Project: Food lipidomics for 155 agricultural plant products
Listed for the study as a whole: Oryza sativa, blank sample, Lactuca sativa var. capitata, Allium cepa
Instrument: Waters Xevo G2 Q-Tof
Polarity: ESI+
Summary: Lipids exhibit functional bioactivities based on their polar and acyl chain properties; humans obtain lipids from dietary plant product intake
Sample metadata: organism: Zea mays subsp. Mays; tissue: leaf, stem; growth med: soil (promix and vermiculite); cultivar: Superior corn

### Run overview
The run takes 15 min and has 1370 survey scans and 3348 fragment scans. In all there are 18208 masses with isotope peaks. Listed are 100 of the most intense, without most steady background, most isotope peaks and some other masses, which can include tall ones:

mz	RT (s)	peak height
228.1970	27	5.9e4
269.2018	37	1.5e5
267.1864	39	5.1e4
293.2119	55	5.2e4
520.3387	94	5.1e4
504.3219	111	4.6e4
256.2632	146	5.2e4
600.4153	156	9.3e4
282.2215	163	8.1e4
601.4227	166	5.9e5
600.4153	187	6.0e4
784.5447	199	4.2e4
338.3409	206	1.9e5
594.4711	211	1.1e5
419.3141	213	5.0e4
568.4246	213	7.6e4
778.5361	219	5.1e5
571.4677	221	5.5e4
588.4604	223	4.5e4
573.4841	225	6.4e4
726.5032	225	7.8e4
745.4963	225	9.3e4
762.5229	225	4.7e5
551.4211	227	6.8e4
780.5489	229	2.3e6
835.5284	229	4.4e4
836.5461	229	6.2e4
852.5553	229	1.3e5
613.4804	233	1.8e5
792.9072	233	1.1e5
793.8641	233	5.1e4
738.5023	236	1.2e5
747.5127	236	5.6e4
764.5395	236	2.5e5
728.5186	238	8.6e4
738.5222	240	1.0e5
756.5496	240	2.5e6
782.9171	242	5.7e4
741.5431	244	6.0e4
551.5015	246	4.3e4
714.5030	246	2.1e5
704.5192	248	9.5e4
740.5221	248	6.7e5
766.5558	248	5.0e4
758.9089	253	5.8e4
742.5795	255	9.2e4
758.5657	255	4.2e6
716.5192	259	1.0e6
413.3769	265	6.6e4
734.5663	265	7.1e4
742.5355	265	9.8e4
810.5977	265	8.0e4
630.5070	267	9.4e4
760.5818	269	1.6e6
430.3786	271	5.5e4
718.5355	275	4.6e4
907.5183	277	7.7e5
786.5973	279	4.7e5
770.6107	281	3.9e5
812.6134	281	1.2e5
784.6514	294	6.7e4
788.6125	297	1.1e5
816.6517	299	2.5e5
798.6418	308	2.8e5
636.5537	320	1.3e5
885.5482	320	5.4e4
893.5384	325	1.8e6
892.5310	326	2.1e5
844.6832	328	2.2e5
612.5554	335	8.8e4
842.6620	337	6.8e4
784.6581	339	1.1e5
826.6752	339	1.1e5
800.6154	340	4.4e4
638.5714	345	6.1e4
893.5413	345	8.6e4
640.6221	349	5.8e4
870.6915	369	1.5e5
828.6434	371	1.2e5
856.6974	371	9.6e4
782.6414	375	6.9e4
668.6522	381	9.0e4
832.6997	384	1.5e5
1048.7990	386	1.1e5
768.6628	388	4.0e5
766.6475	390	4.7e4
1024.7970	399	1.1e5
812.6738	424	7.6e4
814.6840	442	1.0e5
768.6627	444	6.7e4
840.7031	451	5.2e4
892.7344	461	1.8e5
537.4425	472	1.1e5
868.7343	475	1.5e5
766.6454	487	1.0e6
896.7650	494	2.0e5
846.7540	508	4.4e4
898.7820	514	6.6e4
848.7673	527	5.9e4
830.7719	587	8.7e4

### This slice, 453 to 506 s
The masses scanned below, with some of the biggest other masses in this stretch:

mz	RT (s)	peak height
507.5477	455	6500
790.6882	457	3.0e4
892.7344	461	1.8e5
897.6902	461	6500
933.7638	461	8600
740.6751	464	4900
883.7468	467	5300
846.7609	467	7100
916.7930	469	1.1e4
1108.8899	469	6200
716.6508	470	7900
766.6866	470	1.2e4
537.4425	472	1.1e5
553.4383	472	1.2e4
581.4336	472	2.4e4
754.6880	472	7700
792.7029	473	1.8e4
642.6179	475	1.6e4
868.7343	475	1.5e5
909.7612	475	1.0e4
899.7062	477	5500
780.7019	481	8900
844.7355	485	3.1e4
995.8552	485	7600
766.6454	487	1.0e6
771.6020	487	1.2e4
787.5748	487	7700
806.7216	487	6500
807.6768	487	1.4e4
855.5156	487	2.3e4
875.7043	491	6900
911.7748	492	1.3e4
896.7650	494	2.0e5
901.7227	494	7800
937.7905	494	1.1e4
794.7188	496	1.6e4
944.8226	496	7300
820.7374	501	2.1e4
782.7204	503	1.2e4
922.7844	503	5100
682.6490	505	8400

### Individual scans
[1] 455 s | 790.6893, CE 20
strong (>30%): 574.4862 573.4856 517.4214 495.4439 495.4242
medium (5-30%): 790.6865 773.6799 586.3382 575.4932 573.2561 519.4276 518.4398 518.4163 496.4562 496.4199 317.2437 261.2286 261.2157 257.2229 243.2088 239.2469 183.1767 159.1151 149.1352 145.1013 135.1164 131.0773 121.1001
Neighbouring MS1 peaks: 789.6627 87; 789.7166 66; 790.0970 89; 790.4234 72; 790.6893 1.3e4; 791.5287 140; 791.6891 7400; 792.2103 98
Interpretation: Ion formula C49H92NO6+; adduct and structure open. A better scan would help confirm this.

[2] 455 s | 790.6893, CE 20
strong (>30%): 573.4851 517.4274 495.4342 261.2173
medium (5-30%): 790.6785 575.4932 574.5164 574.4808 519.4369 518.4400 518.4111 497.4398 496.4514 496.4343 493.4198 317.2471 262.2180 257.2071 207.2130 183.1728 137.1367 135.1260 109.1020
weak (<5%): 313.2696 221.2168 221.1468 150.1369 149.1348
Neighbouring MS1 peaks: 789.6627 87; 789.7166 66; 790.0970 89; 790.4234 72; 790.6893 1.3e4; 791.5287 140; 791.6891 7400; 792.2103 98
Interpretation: Ion formula C49H92NO6+; adduct and structure open.

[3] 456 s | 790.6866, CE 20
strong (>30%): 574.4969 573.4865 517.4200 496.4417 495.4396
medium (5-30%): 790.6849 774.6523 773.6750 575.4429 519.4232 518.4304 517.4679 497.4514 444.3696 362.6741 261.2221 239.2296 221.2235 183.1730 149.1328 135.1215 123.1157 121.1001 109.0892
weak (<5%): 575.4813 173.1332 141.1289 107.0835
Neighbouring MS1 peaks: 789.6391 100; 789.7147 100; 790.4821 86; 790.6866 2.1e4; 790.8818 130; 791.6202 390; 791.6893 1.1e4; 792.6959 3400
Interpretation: C49H92NO6+; most likely C49H88O6 as [M+NH4]+. No structure assigned.

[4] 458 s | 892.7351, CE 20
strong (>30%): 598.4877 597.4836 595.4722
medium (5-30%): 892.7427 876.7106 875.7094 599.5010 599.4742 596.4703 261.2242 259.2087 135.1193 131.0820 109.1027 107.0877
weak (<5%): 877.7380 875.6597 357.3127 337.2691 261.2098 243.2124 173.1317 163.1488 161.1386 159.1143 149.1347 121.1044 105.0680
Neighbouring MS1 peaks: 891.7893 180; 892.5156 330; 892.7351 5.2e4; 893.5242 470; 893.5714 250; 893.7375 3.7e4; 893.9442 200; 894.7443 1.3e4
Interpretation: Lipid: TG 54:8 (C57H94O6, [M+NH4]+).

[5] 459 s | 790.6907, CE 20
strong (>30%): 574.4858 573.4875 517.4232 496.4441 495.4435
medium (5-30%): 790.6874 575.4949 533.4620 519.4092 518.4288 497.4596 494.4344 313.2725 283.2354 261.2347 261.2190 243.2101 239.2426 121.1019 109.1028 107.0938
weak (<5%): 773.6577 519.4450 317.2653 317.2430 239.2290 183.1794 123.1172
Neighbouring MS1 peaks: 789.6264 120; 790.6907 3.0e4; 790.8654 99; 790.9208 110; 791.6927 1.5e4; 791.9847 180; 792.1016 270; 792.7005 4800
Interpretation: Ion formula C49H92NO6+; adduct and structure open.

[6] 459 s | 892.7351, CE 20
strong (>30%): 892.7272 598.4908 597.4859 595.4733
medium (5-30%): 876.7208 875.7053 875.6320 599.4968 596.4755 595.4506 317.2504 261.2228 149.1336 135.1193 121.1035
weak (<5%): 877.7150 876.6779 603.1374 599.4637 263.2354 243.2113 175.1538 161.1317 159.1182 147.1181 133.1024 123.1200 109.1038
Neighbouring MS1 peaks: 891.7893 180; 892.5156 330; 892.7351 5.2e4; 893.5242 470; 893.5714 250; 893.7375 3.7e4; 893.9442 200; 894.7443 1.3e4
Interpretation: triacylglycerol; TG 54:8; C57H94O6; [M+NH4]+. Sum composition; the individual chains are not resolved.

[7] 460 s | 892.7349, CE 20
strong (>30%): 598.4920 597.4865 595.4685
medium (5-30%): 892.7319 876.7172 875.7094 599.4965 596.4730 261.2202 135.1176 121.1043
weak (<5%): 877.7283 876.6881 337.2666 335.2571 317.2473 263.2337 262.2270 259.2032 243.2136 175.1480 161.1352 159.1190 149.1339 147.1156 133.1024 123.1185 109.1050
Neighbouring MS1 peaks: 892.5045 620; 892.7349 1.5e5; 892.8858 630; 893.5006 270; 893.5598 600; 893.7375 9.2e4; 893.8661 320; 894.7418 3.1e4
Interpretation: [M+NH4]+ of TG 54:8, C57H94O6 (rule-based lipid annotation).

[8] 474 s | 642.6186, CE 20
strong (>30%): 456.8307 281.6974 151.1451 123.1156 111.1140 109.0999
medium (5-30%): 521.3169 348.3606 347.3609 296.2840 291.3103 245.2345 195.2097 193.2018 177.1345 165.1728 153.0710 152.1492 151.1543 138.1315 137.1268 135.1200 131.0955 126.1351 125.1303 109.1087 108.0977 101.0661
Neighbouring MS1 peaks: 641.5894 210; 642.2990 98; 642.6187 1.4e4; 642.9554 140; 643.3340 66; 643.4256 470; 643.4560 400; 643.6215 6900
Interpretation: No formula scored well. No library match.

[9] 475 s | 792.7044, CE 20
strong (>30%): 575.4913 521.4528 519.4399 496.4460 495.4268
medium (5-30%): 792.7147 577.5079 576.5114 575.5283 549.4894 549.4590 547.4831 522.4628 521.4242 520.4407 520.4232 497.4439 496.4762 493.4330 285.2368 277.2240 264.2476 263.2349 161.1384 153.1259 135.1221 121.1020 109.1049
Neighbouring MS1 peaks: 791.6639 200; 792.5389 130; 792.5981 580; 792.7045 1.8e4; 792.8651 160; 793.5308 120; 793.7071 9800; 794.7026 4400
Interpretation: Ion formula C49H94NO6+; adduct and structure open.

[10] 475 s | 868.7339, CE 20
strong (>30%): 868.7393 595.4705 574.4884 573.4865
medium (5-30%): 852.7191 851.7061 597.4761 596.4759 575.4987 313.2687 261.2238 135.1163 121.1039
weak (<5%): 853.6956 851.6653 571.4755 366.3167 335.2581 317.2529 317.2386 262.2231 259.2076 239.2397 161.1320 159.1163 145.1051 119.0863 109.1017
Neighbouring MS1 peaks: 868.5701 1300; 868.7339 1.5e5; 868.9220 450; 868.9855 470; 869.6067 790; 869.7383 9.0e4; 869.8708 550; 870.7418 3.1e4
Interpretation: triacylglycerol; TG 52:6; C55H94O6; [M+NH4]+.

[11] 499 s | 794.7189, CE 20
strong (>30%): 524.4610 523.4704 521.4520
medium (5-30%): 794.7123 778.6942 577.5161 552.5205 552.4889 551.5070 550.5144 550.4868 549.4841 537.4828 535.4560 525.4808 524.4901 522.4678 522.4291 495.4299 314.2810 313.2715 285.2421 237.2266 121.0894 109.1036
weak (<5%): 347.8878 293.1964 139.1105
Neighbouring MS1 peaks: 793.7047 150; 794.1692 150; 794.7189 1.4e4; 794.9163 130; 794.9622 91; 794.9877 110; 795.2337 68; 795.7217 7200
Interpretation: Level 3: TG 46:1 | C49H92O6 | [M+NH4]+. Only the total of carbons and double bonds is known.

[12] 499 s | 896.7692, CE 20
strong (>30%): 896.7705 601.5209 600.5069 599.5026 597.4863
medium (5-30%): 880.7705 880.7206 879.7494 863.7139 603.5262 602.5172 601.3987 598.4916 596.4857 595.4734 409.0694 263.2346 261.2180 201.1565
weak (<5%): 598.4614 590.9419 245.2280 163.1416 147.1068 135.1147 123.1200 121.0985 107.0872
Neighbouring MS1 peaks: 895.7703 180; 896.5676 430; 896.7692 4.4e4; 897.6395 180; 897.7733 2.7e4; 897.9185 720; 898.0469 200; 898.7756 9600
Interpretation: Ion formula C57H102NO6+; adduct and structure open. Likely class: Glycerolipids.

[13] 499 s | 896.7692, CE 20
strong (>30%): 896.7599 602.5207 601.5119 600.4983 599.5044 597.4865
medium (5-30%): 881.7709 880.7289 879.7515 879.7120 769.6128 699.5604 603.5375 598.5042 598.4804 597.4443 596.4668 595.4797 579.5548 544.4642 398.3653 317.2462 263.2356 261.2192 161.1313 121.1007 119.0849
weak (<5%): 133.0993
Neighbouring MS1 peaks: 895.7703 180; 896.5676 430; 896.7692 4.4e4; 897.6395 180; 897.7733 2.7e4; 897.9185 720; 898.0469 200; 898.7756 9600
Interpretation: Precursor ion composition C57H102NO6+; no structure assigned.

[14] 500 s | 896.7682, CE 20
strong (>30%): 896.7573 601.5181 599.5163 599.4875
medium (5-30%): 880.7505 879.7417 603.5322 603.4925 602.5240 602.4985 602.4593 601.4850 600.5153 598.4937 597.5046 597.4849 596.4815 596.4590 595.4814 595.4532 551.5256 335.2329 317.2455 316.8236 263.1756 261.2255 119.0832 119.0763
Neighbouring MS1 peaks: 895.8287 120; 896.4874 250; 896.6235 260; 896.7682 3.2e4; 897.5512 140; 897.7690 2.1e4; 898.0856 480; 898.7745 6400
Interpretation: Ion formula C57H102NO6+; adduct and structure open.

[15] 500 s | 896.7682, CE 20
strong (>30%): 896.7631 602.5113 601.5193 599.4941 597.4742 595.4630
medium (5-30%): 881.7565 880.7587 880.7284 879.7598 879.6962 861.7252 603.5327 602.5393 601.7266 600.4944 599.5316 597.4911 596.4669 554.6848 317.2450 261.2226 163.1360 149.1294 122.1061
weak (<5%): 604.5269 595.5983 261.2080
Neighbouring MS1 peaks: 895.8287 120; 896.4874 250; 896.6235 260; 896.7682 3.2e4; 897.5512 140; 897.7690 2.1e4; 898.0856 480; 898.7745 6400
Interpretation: Ion formula C57H102NO6+; adduct and structure open.

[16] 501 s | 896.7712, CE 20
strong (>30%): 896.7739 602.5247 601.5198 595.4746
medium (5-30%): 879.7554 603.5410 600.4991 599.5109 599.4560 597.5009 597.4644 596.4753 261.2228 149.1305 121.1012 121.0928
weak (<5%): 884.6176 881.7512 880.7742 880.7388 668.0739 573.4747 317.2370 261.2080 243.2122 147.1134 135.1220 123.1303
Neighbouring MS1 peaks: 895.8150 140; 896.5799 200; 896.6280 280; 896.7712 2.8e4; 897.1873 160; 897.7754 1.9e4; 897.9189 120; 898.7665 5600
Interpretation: Lipid: TG 54:6 (C57H98O6, [M+NH4]+). Only the total of carbons and double bonds is known.

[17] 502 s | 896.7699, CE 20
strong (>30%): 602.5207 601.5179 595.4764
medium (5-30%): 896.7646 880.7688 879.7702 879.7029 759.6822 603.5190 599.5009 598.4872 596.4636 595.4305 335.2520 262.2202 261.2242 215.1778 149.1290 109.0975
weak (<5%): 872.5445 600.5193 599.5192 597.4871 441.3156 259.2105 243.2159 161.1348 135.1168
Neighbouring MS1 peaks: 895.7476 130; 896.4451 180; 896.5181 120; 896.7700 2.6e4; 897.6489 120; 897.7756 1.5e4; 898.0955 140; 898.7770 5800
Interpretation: Level 3: TG 54:6 | C57H98O6 | [M+NH4]+.

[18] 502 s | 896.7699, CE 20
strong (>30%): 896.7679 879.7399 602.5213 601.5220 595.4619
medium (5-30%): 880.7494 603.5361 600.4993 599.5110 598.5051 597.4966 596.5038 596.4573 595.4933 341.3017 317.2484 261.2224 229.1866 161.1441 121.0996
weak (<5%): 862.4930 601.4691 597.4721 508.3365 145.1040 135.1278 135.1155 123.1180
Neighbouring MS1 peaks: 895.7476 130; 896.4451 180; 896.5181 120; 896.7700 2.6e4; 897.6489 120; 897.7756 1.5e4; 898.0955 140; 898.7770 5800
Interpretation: Ion formula C57H102NO6+; adduct and structure open.

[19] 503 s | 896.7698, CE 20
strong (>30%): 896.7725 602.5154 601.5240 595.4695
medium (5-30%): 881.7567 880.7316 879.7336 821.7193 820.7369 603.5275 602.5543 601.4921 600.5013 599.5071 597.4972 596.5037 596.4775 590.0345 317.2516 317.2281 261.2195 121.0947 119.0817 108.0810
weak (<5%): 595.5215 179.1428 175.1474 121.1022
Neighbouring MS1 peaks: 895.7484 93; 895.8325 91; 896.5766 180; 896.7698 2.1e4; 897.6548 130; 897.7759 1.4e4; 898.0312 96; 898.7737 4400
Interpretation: Ion formula C57H102NO6+; adduct and structure open. Likely class: Glycerolipids.

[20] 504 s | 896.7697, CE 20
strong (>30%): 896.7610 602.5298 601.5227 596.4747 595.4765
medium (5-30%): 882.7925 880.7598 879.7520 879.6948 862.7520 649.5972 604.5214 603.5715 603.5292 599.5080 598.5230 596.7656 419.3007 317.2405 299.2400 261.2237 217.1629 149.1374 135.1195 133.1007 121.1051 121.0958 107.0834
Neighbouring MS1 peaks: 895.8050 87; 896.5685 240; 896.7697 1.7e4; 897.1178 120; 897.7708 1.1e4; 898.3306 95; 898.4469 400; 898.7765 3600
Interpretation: Level 3: TG 54:6 | C57H98O6 | [M+NH4]+. Only the total of carbons and double bonds is known.

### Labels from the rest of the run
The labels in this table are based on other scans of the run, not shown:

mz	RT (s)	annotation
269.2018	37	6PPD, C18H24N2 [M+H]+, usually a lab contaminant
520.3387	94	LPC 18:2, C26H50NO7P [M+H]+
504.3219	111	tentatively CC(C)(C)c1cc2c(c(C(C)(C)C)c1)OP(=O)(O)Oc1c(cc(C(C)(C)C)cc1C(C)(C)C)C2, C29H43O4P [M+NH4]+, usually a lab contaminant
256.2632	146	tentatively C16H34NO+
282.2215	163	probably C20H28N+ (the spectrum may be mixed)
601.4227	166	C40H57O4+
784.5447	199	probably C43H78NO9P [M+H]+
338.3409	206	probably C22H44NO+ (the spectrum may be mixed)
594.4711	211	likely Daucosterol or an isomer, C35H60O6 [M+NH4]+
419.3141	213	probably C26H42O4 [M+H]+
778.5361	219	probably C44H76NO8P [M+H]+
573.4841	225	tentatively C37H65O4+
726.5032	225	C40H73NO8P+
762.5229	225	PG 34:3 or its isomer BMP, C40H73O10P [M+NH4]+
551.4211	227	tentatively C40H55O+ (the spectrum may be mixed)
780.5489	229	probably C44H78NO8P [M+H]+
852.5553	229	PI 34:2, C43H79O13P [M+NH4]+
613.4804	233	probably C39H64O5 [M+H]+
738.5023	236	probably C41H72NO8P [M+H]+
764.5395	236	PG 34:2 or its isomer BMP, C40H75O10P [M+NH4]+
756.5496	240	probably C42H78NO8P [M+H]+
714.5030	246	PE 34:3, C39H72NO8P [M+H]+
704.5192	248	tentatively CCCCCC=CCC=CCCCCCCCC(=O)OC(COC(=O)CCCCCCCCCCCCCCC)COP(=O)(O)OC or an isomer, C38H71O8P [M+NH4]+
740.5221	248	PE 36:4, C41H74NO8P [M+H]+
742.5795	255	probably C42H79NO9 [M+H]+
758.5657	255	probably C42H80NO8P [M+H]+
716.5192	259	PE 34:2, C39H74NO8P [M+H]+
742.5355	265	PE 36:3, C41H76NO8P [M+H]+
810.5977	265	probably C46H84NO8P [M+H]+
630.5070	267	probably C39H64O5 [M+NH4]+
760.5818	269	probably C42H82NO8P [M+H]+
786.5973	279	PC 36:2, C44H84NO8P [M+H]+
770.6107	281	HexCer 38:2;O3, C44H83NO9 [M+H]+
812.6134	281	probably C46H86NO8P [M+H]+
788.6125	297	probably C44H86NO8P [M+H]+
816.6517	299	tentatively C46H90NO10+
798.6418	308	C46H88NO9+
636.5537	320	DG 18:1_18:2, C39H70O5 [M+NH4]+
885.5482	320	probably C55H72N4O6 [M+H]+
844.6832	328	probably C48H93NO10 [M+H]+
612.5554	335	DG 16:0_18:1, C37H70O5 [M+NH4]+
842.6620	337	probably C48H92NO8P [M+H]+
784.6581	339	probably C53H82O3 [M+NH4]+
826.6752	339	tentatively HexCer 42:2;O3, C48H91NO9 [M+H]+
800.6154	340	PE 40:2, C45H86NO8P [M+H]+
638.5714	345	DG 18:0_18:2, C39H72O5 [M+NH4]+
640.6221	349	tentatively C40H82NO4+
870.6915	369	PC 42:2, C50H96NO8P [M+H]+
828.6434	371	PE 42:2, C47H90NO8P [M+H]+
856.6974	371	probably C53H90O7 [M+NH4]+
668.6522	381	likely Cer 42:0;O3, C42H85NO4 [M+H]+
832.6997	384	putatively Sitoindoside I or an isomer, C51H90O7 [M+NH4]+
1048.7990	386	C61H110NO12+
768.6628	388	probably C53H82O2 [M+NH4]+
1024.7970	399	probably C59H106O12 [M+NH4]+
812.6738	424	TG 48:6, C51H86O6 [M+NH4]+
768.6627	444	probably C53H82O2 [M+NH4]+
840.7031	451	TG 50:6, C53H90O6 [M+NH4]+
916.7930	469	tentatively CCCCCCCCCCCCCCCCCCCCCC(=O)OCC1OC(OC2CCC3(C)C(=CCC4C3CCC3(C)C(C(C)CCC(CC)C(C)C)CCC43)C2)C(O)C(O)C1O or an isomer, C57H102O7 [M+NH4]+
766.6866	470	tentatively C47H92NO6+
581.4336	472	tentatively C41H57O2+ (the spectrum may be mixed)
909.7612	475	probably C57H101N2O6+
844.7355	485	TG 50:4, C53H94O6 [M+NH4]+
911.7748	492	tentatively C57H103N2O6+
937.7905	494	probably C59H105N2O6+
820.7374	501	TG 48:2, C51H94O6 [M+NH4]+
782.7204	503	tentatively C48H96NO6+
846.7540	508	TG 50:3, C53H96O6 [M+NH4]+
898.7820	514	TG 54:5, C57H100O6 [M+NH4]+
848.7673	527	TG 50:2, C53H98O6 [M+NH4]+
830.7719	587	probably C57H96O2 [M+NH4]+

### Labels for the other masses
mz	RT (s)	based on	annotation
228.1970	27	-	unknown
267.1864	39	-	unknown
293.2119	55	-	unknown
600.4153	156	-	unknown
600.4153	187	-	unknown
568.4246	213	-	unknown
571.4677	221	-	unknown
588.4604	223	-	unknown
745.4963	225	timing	probably [M+H]+ of the molecule that gives 762.5229 (PG 34:3 or its isomer BMP)
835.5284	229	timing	probably [M+H]+ of the molecule that gives 852.5553 (PI 34:2)
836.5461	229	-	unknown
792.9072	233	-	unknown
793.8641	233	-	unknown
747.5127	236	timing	probably [M+H]+ of the molecule that gives 764.5395 (PG 34:2 or its isomer BMP)
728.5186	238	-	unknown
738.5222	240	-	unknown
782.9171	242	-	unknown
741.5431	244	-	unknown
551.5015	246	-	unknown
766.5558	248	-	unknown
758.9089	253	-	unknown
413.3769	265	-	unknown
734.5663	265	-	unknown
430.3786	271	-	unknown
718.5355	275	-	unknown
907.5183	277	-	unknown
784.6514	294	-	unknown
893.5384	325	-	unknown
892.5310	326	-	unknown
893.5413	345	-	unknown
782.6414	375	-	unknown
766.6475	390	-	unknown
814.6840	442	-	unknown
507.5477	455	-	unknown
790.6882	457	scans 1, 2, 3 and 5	probably C49H88O6 [M+NH4]+
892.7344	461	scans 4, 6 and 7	TG 54:8, C57H94O6 [M+NH4]+
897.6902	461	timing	probably [M+Na]+ of the molecule that gives 892.7344 (TG 54:8)
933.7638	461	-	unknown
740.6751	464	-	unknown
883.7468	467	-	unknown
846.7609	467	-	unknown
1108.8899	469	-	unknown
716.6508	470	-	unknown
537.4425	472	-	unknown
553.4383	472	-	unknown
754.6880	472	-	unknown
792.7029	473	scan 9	C49H94NO6+
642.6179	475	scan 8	unknown
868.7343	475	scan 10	TG 52:6, C55H94O6 [M+NH4]+
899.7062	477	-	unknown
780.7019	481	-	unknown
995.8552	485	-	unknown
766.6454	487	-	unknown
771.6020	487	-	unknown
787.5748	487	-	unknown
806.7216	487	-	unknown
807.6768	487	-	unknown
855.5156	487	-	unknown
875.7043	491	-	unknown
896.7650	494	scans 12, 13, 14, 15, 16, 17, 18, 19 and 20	TG 54:6, C57H98O6 [M+NH4]+
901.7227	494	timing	probably [M+Na]+ of the molecule that gives 896.7650 (TG 54:6)
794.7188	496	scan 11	TG 46:1, C49H92O6 [M+NH4]+
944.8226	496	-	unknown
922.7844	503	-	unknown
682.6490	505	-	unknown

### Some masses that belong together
- At 225 s, 2 masses probably come from one molecule, PG 34:3 or its isomer BMP (C40H73O10P): 762.5229 [M+NH4]+ and 745.4963 [M+H]+.
- At 229 s, 2 masses probably come from one molecule, PI 34:2 (C43H79O13P): 852.5553 [M+NH4]+ and 835.5284 [M+H]+.
- At 236 s, 2 masses probably come from one molecule, PG 34:2 or its isomer BMP (C40H75O10P): 764.5395 [M+NH4]+ and 747.5127 [M+H]+.
- At 461 s, 2 masses probably come from one molecule, TG 54:8 (C57H94O6): 892.7344 [M+NH4]+ and 897.6902 [M+Na]+.
- At 494 s, 2 masses probably come from one molecule, TG 54:6 (C57H98O6): 896.7650 [M+NH4]+ and 901.7227 [M+Na]+.